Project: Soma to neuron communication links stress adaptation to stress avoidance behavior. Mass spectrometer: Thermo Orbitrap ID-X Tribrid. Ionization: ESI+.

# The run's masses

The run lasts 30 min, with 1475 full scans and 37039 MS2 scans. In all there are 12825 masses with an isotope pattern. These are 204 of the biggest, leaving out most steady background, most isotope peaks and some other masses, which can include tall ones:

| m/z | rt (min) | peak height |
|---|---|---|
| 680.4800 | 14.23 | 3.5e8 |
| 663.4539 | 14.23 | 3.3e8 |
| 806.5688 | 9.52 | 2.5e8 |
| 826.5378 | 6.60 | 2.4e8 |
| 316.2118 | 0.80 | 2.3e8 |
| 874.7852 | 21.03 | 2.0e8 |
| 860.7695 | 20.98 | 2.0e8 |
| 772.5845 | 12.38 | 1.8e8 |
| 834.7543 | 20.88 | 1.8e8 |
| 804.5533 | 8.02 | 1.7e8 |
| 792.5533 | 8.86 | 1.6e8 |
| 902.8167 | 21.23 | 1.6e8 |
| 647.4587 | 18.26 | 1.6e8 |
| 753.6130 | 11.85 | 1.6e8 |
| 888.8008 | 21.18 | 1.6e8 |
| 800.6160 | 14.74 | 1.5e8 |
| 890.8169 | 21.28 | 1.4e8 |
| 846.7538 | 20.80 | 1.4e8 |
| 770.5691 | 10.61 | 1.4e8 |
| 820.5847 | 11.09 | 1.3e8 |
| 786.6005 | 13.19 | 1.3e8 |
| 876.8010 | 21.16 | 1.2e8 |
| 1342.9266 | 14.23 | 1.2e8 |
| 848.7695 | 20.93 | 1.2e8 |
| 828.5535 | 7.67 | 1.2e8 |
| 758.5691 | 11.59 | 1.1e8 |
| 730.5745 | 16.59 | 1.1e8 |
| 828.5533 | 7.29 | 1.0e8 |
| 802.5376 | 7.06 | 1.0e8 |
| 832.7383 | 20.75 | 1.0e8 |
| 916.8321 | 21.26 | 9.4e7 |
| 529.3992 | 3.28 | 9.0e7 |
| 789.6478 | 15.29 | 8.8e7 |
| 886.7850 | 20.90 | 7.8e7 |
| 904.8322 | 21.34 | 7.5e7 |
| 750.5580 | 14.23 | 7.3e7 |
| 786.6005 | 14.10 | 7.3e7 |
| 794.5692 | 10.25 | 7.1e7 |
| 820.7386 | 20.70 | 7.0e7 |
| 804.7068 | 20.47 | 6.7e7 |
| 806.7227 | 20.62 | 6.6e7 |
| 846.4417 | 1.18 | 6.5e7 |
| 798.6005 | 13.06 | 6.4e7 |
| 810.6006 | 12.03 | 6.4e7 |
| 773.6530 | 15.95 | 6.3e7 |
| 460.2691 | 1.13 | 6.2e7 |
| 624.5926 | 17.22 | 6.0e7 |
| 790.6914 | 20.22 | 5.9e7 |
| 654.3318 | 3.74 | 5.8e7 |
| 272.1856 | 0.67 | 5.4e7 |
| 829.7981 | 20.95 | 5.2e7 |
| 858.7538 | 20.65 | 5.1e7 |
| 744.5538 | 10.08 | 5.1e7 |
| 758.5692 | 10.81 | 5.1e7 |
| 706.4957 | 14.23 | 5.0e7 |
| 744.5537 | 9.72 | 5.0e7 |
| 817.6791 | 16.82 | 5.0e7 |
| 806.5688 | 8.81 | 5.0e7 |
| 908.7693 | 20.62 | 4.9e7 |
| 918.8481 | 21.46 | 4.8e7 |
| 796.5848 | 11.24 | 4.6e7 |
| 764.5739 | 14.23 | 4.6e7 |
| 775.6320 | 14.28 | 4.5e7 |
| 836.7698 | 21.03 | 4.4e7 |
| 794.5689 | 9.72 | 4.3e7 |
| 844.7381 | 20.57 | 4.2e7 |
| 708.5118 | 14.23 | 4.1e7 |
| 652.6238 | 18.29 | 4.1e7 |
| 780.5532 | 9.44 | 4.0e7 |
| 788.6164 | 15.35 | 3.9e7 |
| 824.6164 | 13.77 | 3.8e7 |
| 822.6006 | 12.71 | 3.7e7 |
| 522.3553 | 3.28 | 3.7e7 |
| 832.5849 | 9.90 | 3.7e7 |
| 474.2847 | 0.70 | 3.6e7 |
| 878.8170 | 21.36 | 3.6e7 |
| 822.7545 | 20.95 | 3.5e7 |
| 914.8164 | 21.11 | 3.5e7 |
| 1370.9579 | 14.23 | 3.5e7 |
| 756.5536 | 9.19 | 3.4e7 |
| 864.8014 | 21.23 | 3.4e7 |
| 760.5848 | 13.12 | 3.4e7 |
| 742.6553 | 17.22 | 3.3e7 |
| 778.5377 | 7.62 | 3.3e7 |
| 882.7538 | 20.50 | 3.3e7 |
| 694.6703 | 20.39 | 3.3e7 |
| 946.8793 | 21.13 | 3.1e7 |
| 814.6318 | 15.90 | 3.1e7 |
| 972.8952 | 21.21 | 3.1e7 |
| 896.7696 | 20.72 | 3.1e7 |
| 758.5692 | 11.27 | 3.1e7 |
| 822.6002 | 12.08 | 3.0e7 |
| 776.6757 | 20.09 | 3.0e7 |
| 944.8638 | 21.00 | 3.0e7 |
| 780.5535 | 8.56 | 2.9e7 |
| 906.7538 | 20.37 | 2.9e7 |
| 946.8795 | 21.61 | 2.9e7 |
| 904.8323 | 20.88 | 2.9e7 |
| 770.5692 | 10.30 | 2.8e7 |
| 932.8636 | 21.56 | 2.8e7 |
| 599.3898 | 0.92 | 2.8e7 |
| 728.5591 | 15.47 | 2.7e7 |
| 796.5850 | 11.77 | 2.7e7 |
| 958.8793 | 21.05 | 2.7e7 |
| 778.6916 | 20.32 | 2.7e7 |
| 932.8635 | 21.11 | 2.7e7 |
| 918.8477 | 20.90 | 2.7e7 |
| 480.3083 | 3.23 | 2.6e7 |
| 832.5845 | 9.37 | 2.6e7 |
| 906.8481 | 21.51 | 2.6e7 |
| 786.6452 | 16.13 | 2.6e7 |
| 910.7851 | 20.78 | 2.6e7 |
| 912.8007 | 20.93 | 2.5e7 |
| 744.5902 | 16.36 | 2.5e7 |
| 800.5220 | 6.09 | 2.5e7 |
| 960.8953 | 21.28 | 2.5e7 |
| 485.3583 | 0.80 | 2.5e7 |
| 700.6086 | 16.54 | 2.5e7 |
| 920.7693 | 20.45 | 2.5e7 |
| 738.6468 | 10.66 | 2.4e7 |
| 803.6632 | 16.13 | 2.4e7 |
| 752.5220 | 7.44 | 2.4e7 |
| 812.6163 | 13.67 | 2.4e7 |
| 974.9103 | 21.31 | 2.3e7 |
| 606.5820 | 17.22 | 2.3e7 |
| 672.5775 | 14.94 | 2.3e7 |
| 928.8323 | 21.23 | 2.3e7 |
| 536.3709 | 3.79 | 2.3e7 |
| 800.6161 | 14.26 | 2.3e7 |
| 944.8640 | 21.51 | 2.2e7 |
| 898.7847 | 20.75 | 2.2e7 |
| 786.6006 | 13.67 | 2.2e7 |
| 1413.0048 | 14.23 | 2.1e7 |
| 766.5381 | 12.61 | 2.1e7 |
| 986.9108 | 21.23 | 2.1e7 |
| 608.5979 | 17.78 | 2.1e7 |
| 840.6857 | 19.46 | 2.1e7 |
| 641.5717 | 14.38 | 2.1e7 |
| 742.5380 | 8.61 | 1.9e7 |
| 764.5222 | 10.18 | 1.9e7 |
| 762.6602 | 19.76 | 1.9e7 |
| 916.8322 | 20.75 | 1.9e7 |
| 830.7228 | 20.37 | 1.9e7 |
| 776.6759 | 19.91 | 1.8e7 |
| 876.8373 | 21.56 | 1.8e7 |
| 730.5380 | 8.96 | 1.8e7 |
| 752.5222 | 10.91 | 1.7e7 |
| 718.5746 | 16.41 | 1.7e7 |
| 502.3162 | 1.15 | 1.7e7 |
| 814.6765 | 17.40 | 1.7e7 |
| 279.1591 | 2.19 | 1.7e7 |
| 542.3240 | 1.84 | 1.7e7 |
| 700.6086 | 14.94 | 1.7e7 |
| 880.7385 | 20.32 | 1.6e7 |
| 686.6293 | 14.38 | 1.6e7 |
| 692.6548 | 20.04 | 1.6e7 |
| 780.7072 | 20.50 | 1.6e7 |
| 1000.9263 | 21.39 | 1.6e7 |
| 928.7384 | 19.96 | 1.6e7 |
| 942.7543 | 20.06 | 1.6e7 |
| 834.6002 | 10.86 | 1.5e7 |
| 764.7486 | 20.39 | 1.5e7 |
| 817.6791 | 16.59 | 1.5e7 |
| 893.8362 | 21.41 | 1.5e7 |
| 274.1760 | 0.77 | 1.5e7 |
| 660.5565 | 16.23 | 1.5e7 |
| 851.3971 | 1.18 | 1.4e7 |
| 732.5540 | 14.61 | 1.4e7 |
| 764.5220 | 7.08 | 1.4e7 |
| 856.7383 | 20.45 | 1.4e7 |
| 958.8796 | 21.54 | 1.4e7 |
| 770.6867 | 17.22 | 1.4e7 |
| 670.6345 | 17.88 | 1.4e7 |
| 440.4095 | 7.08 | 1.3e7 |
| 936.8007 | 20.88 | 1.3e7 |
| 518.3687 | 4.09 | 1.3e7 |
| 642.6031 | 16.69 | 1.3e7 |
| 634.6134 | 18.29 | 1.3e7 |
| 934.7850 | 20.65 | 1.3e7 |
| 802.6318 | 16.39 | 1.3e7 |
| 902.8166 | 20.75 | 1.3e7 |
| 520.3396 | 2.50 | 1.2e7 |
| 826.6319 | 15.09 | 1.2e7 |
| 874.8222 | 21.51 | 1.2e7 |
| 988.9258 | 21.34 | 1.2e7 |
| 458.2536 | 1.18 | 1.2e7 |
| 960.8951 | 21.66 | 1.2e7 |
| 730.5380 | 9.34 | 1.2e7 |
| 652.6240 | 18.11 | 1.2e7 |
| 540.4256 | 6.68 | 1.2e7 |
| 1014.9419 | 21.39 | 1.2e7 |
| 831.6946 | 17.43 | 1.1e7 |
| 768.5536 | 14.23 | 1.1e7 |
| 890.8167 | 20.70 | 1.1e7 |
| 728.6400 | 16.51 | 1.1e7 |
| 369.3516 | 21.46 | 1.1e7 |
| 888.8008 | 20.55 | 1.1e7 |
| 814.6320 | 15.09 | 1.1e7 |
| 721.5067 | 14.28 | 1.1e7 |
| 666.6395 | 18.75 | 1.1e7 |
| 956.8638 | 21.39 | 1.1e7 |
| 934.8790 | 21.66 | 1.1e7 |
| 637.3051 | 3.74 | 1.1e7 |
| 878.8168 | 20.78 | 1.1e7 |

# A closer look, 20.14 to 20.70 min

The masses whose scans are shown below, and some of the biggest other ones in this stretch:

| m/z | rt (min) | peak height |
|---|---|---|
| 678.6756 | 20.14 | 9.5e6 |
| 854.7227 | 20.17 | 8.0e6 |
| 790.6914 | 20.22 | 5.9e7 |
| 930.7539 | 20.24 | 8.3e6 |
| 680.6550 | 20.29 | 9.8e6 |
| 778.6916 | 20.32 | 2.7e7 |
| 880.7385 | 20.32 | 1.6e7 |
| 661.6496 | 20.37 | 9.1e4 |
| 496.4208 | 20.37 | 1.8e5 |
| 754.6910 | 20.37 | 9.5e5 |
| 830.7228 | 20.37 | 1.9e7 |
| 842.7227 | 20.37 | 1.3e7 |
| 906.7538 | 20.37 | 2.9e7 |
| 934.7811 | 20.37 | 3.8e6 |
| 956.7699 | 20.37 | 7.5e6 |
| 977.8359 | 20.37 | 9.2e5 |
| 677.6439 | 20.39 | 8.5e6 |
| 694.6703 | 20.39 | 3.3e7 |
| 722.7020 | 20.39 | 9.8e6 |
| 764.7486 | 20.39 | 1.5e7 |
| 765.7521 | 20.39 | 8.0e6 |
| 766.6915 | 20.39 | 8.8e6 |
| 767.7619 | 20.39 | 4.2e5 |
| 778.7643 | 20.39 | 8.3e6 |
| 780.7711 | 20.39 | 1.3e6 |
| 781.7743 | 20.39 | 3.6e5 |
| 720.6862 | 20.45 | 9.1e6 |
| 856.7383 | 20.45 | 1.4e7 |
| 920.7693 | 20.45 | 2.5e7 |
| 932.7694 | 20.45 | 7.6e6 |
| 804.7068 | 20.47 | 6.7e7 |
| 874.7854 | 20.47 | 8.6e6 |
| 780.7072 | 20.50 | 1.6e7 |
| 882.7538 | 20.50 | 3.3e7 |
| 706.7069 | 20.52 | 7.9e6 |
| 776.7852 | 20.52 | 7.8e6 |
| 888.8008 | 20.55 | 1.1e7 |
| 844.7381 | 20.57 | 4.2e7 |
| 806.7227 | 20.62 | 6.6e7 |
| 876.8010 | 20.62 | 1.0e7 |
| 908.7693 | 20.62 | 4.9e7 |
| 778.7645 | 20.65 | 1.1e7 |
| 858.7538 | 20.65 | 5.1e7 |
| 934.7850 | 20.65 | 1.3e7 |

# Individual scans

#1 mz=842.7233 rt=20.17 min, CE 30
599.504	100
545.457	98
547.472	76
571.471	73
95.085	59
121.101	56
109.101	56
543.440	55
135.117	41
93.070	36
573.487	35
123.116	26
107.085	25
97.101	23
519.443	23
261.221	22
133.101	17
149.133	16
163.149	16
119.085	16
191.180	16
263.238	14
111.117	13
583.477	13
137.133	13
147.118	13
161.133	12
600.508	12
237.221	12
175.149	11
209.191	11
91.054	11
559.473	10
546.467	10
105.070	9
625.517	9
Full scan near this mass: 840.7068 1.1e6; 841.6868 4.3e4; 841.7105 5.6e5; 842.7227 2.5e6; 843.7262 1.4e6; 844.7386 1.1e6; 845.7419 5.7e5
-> triacylglycerol; TG 50:5; C53H92O6; [M+NH4]+.
Peak assignments: m/z 91.054 C7H7+; m/z 93.070 C7H9+; m/z 95.085 C7H11+; m/z 97.101 C7H13+; m/z 105.070 C8H9+; m/z 107.085 C8H11+; m/z 109.101 C8H13+; m/z 111.117 C8H15+; m/z 119.085 C9H11+; m/z 121.101 C9H13+; m/z 123.116 C9H15+; m/z 133.101 C10H13+; m/z 135.117 C10H15+; m/z 137.133 C10H17+; m/z 149.133 C11H17+; m/z 161.133 C12H17+; m/z 163.149 C12H19+; m/z 175.149 C13H19+; m/z 191.180 C14H23+; m/z 237.221 C16H29O+; m/z 261.221 C18H29O+; m/z 543.440 C35H59O4+; m/z 545.457 C35H61O4+; m/z 547.472 C35H63O4+; m/z 559.473 C36H63O4+; m/z 571.471 C37H63O4+; m/z 573.487 C37H65O4+; m/z 599.504 C39H67O4+; m/z 625.517 C41H69O4+

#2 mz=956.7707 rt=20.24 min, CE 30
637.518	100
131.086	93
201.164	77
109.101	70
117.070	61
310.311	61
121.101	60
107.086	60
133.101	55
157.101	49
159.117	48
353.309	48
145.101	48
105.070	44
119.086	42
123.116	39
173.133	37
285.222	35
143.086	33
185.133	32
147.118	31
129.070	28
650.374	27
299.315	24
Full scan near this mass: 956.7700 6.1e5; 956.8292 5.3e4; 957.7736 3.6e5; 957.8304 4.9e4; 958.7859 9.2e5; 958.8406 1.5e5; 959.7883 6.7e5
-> The ion is C62H102NO6+. Estimated probability 1.00. Likely class: Glycerolipids.
Peak assignments: m/z 105.070 C8H9+; m/z 107.086 C8H11+; m/z 109.101 C8H13+; m/z 117.070 C9H9+; m/z 119.086 C9H11+; m/z 121.101 C9H13+; m/z 123.116 C9H15+; m/z 129.070 C10H9+; m/z 131.086 C10H11+; m/z 133.101 C10H13+; m/z 143.086 C11H11+; m/z 145.101 C11H13+; m/z 157.101 C12H13+; m/z 159.117 C12H15+; m/z 173.133 C13H17+; m/z 185.133 C14H17+; m/z 201.164 C15H21+; m/z 310.311 C20H40NO+; m/z 637.518 C42H69O4+

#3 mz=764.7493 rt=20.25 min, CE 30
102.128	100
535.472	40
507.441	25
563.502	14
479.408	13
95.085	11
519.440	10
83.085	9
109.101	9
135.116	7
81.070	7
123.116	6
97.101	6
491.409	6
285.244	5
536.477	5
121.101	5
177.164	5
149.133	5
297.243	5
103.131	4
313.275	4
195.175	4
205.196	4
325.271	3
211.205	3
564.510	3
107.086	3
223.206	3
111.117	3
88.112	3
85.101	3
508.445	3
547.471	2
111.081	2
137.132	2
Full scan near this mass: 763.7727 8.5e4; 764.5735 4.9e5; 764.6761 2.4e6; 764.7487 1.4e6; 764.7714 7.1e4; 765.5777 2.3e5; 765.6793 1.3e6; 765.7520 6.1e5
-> Tentative composition C49H98NO4+. Estimated probability 0.52. The spectrum may be mixed.
Peak assignments: m/z 81.070 C6H9+; m/z 83.085 C6H11+; m/z 95.085 C7H11+; m/z 97.101 C7H13+; m/z 109.101 C8H13+; m/z 121.101 C9H13+; m/z 123.116 C9H15+; m/z 135.116 C10H15+; m/z 149.133 C11H17+; m/z 177.164 C13H21+; m/z 297.243 C18H33O3+

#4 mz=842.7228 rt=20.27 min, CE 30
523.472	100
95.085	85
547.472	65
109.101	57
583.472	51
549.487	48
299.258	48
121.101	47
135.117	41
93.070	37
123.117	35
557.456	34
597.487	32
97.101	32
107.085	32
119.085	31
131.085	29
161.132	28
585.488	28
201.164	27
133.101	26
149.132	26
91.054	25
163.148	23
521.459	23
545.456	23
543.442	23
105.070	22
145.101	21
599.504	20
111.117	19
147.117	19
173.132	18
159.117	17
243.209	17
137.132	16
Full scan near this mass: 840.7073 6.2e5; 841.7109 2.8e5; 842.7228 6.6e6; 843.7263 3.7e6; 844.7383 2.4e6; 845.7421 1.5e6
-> The ion is C53H96NO6+. Estimated probability 0.99.
Peak assignments: m/z 91.054 C7H7+; m/z 93.070 C7H9+; m/z 95.085 C7H11+; m/z 97.101 C7H13+; m/z 105.070 C8H9+; m/z 107.085 C8H11+; m/z 109.101 C8H13+; m/z 111.117 C8H15+; m/z 119.085 C9H11+; m/z 121.101 C9H13+; m/z 123.117 C9H15+; m/z 131.085 C10H11+; m/z 133.101 C10H13+; m/z 135.117 C10H15+; m/z 137.132 C10H17+; m/z 145.101 C11H13+; m/z 147.117 C11H15+; m/z 149.132 C11H17+; m/z 159.117 C12H15+; m/z 161.132 C12H17+; m/z 163.148 C12H19+; m/z 173.132 C13H17+; m/z 201.164 C15H21+; m/z 299.258 C18H35O3+; m/z 521.459 C36H59NO+•; m/z 523.472 C33H63O4+; m/z 545.456 C35H61O4+; m/z 547.472 C35H63O4+; m/z 549.487 C35H65O4+; m/z 557.456 C36H61O4+; m/z 583.472 C38H63O4+; m/z 585.488 C38H65O4+; m/z 597.487 C39H65O4+; m/z 599.504 C39H67O4+

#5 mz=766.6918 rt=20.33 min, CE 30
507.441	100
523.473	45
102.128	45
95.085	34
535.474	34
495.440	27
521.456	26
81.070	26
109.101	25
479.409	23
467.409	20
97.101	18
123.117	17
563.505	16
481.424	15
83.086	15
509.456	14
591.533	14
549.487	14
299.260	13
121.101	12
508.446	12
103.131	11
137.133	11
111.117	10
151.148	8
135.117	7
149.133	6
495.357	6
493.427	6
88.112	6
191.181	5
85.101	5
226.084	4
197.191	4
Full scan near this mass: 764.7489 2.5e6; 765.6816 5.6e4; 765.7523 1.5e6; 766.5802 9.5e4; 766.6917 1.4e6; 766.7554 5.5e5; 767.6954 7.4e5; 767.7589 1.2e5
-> The ion is C47H92NO6+. Estimated probability 1.00.
Peak assignments: m/z 81.070 C6H9+; m/z 83.086 C6H11+; m/z 85.101 C6H13+; m/z 95.085 C7H11+; m/z 97.101 C7H13+; m/z 109.101 C8H13+; m/z 111.117 C8H15+; m/z 121.101 C9H13+; m/z 123.117 C9H15+; m/z 135.117 C10H15+; m/z 137.133 C10H17+; m/z 149.133 C11H17+; m/z 151.148 C11H19+; m/z 299.260 C21H33N+•; m/z 467.409 C29H55O4+; m/z 479.409 C30H55O4+; m/z 481.424 C30H57O4+; m/z 495.440 C31H59O4+; m/z 507.441 C32H59O4+; m/z 509.456 C32H61O4+; m/z 521.456 C33H61O4+; m/z 549.487 C35H65O4+; m/z 591.533 C38H71O4+

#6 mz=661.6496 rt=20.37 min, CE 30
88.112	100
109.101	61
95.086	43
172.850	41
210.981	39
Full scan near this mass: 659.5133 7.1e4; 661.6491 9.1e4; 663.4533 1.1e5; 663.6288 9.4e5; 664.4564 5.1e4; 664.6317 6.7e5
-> Tentative composition C44H85O3+. Another ion of the same compound would help confirm this. Some main peaks are unassigned, so the spectrum may be mixed.

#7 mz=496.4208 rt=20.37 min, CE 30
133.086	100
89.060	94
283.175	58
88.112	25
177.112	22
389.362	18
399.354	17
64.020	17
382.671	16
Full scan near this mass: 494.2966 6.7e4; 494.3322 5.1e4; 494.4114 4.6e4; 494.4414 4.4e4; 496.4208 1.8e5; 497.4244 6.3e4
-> The ion is C26H58NO7+. Estimated probability 0.92.
Peak assignments: m/z 283.175 C12H27O7+; m/z 389.362 C23H49O4+

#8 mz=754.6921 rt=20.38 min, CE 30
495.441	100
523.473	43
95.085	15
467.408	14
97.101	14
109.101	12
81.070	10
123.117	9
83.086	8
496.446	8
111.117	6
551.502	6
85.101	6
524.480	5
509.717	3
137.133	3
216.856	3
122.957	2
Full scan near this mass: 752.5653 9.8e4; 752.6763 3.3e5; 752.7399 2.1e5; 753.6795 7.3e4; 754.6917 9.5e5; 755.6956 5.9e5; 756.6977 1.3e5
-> [M+NH4]+ of TG 43:0, C46H88O6 (rule-based lipid annotation).
Peak assignments: m/z 81.070 C6H9+; m/z 83.086 C6H11+; m/z 85.101 C6H13+; m/z 95.085 C7H11+; m/z 97.101 C7H13+; m/z 109.101 C8H13+; m/z 111.117 C8H15+; m/z 123.117 C9H15+; m/z 467.408 C29H55O4+; m/z 495.441 C31H59O4+; m/z 523.473 C33H63O4+; m/z 551.502 C35H67O4+

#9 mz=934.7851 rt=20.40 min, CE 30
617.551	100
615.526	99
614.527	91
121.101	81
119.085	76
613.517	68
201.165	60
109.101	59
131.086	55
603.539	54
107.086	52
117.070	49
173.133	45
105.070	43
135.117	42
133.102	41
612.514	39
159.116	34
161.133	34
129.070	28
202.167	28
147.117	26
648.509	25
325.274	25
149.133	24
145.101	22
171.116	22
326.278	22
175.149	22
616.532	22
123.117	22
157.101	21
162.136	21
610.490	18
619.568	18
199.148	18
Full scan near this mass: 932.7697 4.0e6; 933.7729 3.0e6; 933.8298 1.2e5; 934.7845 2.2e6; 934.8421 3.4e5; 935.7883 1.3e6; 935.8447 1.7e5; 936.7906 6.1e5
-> Tentative composition C60H104NO6+.
Peak assignments: m/z 105.070 C8H9+; m/z 107.086 C8H11+; m/z 109.101 C8H13+; m/z 117.070 C9H9+; m/z 119.085 C9H11+; m/z 121.101 C9H13+; m/z 123.117 C9H15+; m/z 129.070 C10H9+; m/z 131.086 C10H11+; m/z 133.102 C10H13+; m/z 135.117 C10H15+; m/z 145.101 C11H13+; m/z 147.117 C11H15+; m/z 149.133 C11H17+; m/z 157.101 C12H13+; m/z 159.116 C12H15+; m/z 161.133 C12H17+; m/z 171.116 C13H15+; m/z 173.133 C13H17+; m/z 175.149 C13H19+; m/z 199.148 C15H19+; m/z 325.274 C20H37O3+; m/z 613.517 C40H69O4+; m/z 614.527 C40H70O4+•; m/z 617.551 C40H73O4+; m/z 619.568 C43H73NO+•; m/z 648.509 C43H68O4+•

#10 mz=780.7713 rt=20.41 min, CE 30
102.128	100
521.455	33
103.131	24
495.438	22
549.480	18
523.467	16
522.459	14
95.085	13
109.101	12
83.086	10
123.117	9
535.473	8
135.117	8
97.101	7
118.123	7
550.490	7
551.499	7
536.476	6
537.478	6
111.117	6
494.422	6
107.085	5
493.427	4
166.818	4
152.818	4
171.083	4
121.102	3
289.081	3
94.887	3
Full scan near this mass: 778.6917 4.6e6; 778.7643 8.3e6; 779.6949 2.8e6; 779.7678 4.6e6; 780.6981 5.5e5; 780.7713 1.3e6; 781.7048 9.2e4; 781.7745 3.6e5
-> Tentative composition C50H100NO4+. What was isolated is the M+2 isotope of that ion.

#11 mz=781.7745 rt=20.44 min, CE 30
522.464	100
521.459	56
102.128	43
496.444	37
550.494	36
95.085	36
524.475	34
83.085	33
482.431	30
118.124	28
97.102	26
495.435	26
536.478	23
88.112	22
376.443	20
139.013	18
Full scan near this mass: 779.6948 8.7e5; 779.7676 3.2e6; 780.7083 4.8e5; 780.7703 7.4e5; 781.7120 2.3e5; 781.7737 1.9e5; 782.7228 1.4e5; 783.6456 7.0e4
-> Small ions: 139.013 C5H3N2O3+, 102.128 C6H16N+, 95.085 C7H11+, 88.112 C5H14N+, 83.085 C6H11+. No confident formula. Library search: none. The spectrum may be mixed.

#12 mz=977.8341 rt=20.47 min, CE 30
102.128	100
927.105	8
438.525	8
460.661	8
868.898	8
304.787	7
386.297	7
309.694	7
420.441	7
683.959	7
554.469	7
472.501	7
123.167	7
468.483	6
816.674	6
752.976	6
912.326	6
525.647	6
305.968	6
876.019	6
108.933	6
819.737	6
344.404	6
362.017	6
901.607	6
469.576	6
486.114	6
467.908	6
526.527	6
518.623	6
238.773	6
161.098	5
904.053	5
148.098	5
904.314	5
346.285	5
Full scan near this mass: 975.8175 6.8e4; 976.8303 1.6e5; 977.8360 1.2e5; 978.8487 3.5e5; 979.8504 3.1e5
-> Tentative composition C63H110NO6+. What was isolated is the M+1 isotope of that ion. Estimated probability 0.80.

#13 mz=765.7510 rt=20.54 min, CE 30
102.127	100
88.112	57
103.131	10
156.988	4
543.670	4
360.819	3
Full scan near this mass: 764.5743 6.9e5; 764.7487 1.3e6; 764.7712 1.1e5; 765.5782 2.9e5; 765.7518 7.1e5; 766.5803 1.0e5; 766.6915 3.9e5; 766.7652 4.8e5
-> Small ions: 102.127 C6H16N+, 88.112 C5H14N+. No confident formula. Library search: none.

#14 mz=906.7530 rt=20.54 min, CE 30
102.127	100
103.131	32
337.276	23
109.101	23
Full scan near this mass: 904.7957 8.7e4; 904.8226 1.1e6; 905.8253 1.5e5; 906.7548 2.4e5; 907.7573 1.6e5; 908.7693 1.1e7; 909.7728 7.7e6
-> Tentative composition C58H100NO6+. A better scan would help confirm this. Estimated probability 0.89.
Peak assignments: m/z 102.127 C6H16N+; m/z 109.101 C8H13+; m/z 337.276 C24H35N+•

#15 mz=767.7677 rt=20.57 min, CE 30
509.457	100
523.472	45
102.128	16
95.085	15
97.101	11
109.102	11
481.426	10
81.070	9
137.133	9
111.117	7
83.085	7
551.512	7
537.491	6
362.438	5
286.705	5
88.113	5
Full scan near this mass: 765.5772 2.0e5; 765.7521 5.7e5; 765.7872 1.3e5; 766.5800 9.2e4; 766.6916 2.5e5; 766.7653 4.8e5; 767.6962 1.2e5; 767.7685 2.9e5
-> Small ions: 111.117 C8H15+, 102.128 C6H16N+, 97.101 C7H13+, 95.085 C7H11+, 83.085 C6H11+, 81.070 C6H9+. No confident formula. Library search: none.

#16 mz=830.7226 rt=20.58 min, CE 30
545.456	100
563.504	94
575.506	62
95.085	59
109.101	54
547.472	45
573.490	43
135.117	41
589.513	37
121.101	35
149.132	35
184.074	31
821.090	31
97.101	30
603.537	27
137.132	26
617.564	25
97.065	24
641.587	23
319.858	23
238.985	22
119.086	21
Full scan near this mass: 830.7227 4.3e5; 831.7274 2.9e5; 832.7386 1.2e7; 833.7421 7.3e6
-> [M+NH4]+ of TG 49:4, C52H92O6 (rule-based lipid annotation). Sum composition; the individual chains are not resolved.
Peak assignments: m/z 95.085 C7H11+; m/z 97.065 C6H9O+; m/z 97.101 C7H13+; m/z 109.101 C8H13+; m/z 119.086 C9H11+; m/z 121.101 C9H13+; m/z 135.117 C10H15+; m/z 137.132 C10H17+; m/z 149.132 C11H17+; m/z 545.456 C35H61O4+; m/z 547.472 C35H63O4+; m/z 641.587 C43H77O3+

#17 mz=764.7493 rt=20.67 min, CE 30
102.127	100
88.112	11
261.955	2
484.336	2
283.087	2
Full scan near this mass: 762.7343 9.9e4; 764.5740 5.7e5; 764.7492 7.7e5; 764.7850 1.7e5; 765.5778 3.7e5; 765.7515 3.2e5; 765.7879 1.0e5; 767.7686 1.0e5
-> Tentative composition C49H98NO4+. A better scan would help confirm this. Estimated probability 0.70.

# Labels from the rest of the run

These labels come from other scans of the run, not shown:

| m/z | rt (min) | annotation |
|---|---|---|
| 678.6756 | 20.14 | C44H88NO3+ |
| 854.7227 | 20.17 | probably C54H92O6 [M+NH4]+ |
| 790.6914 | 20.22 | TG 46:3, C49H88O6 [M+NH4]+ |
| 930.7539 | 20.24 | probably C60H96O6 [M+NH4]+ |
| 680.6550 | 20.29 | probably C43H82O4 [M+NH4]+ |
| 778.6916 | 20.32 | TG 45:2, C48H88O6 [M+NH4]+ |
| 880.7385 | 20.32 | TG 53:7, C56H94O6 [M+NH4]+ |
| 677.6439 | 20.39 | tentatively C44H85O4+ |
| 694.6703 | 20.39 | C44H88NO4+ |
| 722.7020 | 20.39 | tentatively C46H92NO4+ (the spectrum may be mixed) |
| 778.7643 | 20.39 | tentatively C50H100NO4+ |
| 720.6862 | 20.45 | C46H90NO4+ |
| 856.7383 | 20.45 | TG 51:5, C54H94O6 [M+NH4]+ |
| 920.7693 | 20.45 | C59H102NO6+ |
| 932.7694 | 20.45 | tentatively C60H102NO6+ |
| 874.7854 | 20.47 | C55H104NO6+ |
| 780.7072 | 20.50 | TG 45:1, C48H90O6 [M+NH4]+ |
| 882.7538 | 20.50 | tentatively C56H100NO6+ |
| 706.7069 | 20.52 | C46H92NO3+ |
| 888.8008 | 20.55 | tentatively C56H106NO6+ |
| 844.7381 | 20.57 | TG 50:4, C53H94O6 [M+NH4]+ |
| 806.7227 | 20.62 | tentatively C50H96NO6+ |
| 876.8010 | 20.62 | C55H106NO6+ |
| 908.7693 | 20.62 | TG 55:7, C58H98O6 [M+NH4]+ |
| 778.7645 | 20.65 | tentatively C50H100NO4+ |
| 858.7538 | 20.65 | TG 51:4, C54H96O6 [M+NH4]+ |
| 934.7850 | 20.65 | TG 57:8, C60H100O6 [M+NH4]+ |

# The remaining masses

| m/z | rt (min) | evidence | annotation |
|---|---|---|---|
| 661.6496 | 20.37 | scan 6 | tentatively C44H85O3+ (the spectrum may be mixed) |
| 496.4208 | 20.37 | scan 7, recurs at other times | C26H58NO7+ (perhaps background, or a peak's tail) |
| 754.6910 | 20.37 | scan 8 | TG 43:0, C46H88O6 [M+NH4]+ |
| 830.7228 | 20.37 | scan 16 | TG 49:4, C52H92O6 [M+NH4]+ |
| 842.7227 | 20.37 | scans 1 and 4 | TG 50:5, C53H92O6 [M+NH4]+ |
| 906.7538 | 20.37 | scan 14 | tentatively C58H100NO6+ |
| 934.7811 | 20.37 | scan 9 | tentatively C60H104NO6+ |
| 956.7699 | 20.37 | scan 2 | C62H102NO6+ |
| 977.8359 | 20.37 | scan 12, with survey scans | probably an isotope peak of 976.8322 |
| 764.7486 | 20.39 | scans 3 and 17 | tentatively C49H98NO4+ (the spectrum may be mixed) |
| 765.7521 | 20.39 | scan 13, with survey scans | probably an isotope peak of 764.7486 |
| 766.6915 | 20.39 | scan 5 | C47H92NO6+ |
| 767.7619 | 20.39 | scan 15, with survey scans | probably an isotope peak of 764.7486 |
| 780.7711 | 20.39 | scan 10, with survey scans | probably an isotope peak of 778.7643 |
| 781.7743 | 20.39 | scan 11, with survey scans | probably an isotope peak of 778.7643 |
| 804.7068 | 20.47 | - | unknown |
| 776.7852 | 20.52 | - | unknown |